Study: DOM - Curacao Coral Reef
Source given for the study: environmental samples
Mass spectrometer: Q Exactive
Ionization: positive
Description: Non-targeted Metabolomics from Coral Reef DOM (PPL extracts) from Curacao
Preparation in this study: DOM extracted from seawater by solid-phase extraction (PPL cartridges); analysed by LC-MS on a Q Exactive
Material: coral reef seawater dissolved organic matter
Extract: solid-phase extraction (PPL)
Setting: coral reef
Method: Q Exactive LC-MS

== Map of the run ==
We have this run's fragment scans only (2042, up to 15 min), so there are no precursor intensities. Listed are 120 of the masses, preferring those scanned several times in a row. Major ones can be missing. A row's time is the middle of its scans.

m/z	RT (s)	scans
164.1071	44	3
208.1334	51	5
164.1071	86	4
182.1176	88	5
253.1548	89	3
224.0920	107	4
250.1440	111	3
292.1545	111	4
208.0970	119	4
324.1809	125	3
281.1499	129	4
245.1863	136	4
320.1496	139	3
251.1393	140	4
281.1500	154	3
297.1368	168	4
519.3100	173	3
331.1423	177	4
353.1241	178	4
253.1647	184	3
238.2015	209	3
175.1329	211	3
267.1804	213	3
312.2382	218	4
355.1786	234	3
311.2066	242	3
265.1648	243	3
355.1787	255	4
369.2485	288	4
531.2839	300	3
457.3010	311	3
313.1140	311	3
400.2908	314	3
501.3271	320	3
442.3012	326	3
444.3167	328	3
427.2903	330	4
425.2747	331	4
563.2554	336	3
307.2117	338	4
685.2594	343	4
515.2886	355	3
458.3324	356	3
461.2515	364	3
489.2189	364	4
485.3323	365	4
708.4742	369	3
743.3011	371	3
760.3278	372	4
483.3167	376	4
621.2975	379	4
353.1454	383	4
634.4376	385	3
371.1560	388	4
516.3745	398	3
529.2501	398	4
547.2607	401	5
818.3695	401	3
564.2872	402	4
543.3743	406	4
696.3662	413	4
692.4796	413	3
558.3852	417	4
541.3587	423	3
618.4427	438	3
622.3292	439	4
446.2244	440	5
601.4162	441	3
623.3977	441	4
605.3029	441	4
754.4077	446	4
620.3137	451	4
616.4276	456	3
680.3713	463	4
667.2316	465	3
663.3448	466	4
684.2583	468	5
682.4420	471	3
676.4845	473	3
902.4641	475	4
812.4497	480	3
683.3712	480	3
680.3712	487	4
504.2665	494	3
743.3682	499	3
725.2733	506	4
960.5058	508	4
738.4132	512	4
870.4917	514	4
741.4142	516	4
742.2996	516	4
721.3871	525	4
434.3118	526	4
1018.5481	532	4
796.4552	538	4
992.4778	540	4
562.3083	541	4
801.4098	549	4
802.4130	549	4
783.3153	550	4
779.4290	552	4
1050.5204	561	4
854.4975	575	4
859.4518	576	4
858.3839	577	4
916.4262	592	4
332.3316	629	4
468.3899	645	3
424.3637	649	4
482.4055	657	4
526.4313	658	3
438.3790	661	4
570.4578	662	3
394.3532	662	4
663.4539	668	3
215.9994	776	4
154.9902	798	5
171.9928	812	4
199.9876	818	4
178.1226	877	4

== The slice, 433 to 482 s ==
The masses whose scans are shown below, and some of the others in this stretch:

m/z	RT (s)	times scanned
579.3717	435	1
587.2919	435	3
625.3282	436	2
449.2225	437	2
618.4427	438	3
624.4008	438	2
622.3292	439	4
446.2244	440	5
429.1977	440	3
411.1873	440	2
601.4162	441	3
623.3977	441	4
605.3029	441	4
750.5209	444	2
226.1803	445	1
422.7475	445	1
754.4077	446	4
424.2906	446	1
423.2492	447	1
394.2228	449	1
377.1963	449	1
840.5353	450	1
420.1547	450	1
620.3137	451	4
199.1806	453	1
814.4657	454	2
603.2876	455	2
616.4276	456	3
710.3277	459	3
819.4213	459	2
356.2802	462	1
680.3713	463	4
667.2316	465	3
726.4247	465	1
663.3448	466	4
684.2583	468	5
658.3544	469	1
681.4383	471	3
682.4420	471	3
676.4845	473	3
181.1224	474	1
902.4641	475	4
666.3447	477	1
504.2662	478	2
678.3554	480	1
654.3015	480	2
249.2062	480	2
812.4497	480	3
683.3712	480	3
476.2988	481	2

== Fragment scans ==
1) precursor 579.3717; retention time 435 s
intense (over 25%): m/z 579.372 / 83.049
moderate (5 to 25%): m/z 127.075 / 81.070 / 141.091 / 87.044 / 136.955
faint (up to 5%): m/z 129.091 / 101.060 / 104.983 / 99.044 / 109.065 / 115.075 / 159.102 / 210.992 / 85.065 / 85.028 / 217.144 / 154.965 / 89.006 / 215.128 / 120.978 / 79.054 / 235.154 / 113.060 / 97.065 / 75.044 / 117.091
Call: C27H56NaO11+; most likely C27H56O11 as [M+Na]+. No structure assigned. Another ion of the same compound would help confirm this.

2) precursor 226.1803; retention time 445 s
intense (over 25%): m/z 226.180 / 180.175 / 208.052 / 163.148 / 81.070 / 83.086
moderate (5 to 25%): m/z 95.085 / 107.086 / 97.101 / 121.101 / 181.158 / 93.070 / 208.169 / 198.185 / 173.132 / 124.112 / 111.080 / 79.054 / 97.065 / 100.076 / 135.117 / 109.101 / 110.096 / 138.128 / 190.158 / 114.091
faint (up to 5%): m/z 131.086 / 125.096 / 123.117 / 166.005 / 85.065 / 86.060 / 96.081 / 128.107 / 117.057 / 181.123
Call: Assigned ions: 180.175 C12H22N+, 163.148 C12H19+, 81.070 C6H9+. Ion formula C13H24NO2+; adduct and structure open.

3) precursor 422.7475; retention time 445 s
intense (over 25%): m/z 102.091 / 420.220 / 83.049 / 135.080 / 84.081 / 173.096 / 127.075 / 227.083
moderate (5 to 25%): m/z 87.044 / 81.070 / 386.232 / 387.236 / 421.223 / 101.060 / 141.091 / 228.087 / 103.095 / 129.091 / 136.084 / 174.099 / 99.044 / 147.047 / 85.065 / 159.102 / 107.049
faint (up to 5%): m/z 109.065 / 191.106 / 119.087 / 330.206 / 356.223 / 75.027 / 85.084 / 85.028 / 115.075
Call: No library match. Formula: undetermined. Fragments with one fitting formula: 135.080 C9H11O+, 127.075 C7H11O2+, 102.091 C5H12NO+, 84.081 C5H10N+, 83.049 C5H7O+.

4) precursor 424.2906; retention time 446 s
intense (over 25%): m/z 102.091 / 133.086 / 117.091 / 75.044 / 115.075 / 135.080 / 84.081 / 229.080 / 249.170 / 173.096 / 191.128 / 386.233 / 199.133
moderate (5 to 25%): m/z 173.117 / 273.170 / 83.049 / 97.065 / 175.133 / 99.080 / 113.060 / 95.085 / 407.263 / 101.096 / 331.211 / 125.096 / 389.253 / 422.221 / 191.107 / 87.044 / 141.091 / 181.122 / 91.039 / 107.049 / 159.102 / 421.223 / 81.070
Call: Fragments: 133.086 C6H13O3+, 117.091 C6H13O2+, 115.075 C6H11O2+, 75.044 C3H7O2+. Ion formula C20H42NO8+; adduct and structure open.

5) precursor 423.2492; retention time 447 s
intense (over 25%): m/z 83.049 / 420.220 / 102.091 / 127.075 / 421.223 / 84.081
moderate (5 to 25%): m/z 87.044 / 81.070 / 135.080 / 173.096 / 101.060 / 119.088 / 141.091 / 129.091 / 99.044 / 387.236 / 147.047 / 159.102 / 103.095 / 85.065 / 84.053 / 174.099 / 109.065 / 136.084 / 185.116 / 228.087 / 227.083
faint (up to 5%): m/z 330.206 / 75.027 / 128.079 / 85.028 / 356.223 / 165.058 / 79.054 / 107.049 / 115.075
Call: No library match. Formula: undetermined. Fragments with one fitting formula: 127.075 C7H11O2+, 102.091 C5H12NO+, 87.044 C4H7O2+, 84.081 C5H10N+, 83.049 C5H7O+.

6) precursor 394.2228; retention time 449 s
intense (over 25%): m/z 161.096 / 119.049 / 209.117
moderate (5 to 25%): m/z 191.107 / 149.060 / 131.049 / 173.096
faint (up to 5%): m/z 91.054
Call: Assigned ions: 161.096 C11H13O+, 119.049 C8H7O+. Ion formula C21H32NO6+; adduct and structure open. Class: Benzene and substituted derivatives.

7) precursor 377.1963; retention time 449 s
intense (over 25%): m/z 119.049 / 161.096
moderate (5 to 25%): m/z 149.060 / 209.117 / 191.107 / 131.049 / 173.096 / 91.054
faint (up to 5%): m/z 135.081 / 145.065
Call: Assigned ions: 161.096 C11H13O+, 149.060 C9H9O2+, 119.049 C8H7O+. Ion formula C21H29O6+; adduct and structure open.

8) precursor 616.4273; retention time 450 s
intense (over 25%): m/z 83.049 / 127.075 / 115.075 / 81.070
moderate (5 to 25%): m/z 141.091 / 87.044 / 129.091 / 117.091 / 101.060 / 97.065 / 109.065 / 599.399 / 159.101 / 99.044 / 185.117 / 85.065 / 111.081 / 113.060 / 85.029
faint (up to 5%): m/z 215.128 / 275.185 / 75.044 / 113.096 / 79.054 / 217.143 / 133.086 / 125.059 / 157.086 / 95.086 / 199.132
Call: Fragments: 127.075 C7H11O2+, 115.075 C6H11O2+, 83.049 C5H7O+, 81.070 C6H9+. C29H62NO12+; most likely C29H58O12 as [M+NH4]+. No structure assigned.

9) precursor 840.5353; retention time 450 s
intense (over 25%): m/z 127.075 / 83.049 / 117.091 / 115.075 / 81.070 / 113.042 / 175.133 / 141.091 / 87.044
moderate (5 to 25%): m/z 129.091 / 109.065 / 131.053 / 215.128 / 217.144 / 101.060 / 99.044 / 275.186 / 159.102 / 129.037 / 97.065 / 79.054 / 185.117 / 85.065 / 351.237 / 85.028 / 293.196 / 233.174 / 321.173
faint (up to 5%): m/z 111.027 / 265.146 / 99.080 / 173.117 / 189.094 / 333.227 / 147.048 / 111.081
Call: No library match. Formula: undetermined. Fragments with one fitting formula: 127.075 C7H11O2+, 117.091 C6H13O2+, 115.075 C6H11O2+, 83.049 C5H7O+, 81.070 C6H9+.

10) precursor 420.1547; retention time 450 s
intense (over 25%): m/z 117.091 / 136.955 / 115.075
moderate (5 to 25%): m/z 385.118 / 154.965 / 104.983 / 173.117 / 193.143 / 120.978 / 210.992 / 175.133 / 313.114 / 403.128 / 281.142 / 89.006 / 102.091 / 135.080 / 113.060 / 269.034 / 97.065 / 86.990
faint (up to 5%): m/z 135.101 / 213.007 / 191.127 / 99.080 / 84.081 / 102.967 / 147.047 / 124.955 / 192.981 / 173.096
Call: Fragments: 136.955 C2HO5S+, 117.091 C6H13O2+, 115.075 C6H11O2+. C15H34NO6S3+; most likely C15H30O6S3 as [M+NH4]+. No structure assigned.

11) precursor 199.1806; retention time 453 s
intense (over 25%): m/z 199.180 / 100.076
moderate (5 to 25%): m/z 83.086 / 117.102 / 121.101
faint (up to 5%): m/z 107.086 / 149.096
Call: Assigned ions: 100.076 C5H10NO+, 83.086 C6H11+. C11H23N2O+; most likely C11H22N2O as [M+H]+. No structure assigned.

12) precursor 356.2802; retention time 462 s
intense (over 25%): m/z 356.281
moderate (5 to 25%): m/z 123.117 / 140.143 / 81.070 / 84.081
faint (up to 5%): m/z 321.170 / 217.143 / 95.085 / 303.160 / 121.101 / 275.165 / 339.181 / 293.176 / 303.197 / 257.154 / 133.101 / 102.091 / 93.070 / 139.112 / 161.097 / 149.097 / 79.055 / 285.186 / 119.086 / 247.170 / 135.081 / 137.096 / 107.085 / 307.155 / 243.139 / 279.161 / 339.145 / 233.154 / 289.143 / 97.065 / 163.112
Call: Peaks explained: 140.143 C9H18N+, 123.117 C9H15+, 81.070 C6H9+. C20H38NO4+; most likely C20H37NO4 as [M+H]+. No structure assigned.

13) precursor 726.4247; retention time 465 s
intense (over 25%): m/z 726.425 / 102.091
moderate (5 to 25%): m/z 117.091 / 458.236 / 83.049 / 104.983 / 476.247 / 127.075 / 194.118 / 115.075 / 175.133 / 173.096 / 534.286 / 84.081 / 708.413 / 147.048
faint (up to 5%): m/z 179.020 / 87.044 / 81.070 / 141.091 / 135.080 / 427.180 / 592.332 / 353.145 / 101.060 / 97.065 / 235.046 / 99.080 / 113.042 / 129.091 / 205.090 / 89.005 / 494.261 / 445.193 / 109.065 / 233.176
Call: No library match. Formula: undetermined. Neutral losses: H2O to 708.413. Fragments with one fitting formula: 127.075 C7H11O2+, 117.091 C6H13O2+, 115.075 C6H11O2+, 102.091 C5H12NO+, 83.049 C5H7O+.

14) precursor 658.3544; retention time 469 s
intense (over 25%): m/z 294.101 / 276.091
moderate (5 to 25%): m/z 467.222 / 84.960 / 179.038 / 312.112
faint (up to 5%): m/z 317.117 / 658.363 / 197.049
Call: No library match. Formula: undetermined.

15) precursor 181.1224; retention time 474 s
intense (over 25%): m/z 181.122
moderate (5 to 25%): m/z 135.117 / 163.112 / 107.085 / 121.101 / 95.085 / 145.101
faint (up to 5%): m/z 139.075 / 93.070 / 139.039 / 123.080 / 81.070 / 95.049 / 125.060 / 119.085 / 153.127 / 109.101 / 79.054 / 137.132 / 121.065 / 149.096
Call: Assigned product ions: 163.112 C11H15O+, 145.101 C11H13+, 135.117 C10H15+, 121.101 C9H13+, 107.085 C8H11+, 95.085 C7H11+. Dihydroactinidiolide, C11H16O2, [M+H]+, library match (level 2). SMILES C12=CC(=O)OC1(C)CCCC2(C)C A positional isomer or stereoisomer could give the same spectrum.

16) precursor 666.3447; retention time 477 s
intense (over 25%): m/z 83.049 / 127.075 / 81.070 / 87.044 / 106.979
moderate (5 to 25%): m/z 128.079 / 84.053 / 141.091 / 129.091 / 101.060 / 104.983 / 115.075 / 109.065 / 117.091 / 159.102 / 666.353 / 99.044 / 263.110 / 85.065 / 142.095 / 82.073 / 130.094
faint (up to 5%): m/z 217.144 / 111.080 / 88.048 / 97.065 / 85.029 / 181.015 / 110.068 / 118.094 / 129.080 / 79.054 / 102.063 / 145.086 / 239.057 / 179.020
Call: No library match. Formula candidates: C29H52N3O14+, score 0.44; C41H48NO7+, score 0.39. Fragments with one fitting formula: 141.091 C8H13O2+, 127.075 C7H11O2+, 87.044 C4H7O2+, 83.049 C5H7O+, 81.070 C6H9+.

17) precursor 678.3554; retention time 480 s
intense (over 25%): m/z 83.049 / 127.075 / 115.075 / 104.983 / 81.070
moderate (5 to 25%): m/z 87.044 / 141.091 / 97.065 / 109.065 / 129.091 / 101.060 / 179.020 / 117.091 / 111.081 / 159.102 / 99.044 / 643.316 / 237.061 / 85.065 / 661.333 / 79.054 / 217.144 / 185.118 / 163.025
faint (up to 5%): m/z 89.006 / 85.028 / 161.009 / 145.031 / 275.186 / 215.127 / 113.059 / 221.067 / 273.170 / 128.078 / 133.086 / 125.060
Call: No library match. Formula candidates: C28H56NO17+, score 0.66; C41H48N3O6+, score 0.13. If right, neutral C28H52O17, [M+NH4]+. Under C28H56NO17+: peaks explained: 127.075 C7H11O2+, 115.075 C6H11O2+, 104.983 C2HO5+, 87.044 C4H7O2+, 83.049 C5H7O+, 81.070 C6H9+.

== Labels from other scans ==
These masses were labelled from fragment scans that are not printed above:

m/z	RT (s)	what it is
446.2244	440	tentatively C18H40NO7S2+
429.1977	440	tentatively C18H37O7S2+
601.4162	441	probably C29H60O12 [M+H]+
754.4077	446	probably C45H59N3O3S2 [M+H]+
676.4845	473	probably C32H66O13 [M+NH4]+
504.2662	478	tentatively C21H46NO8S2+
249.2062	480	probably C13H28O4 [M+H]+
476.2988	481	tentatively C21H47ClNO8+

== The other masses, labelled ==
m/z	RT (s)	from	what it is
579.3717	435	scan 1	probably C27H56O11 [M+Na]+
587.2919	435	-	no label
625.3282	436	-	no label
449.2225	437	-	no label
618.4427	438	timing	probably [M+NH4]+ of the molecule that gives 601.4162 (C29H60O12)
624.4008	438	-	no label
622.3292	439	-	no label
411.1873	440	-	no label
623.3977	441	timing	probably [M+Na]+ of the molecule that gives 601.4162 (C29H60O12)
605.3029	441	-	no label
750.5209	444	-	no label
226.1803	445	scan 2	C13H24NO2+
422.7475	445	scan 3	no label
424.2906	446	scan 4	C20H42NO8+
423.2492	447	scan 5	no label
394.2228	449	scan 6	C21H32NO6+
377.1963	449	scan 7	C21H29O6+
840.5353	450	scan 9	no label
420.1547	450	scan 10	probably C15H30O6S3 [M+NH4]+
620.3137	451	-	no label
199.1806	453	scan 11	probably C11H22N2O [M+H]+
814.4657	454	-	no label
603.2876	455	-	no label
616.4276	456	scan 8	probably C29H58O12 [M+NH4]+
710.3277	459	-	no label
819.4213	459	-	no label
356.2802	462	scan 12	probably C20H37NO4 [M+H]+
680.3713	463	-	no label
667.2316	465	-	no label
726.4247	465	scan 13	no label
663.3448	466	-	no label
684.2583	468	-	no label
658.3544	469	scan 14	no label
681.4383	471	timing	probably [M+Na]+ of the molecule that gives 676.4845 (C32H66O13)
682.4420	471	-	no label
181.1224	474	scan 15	putatively Dihydroactinidiolide, C11H16O2 [M+H]+
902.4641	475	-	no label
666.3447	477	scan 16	no label
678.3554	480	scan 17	no label
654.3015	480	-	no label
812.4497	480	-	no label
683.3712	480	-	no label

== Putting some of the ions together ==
- At 441 s, 3 masses probably come from one molecule, C29H60O12: 601.4162 [M+H]+, 623.3977 [M+Na]+ and 618.4427 [M+NH4]+.
- At 473 s, 2 masses probably come from one molecule, C32H66O13: 676.4845 [M+NH4]+ and 681.4383 [M+Na]+.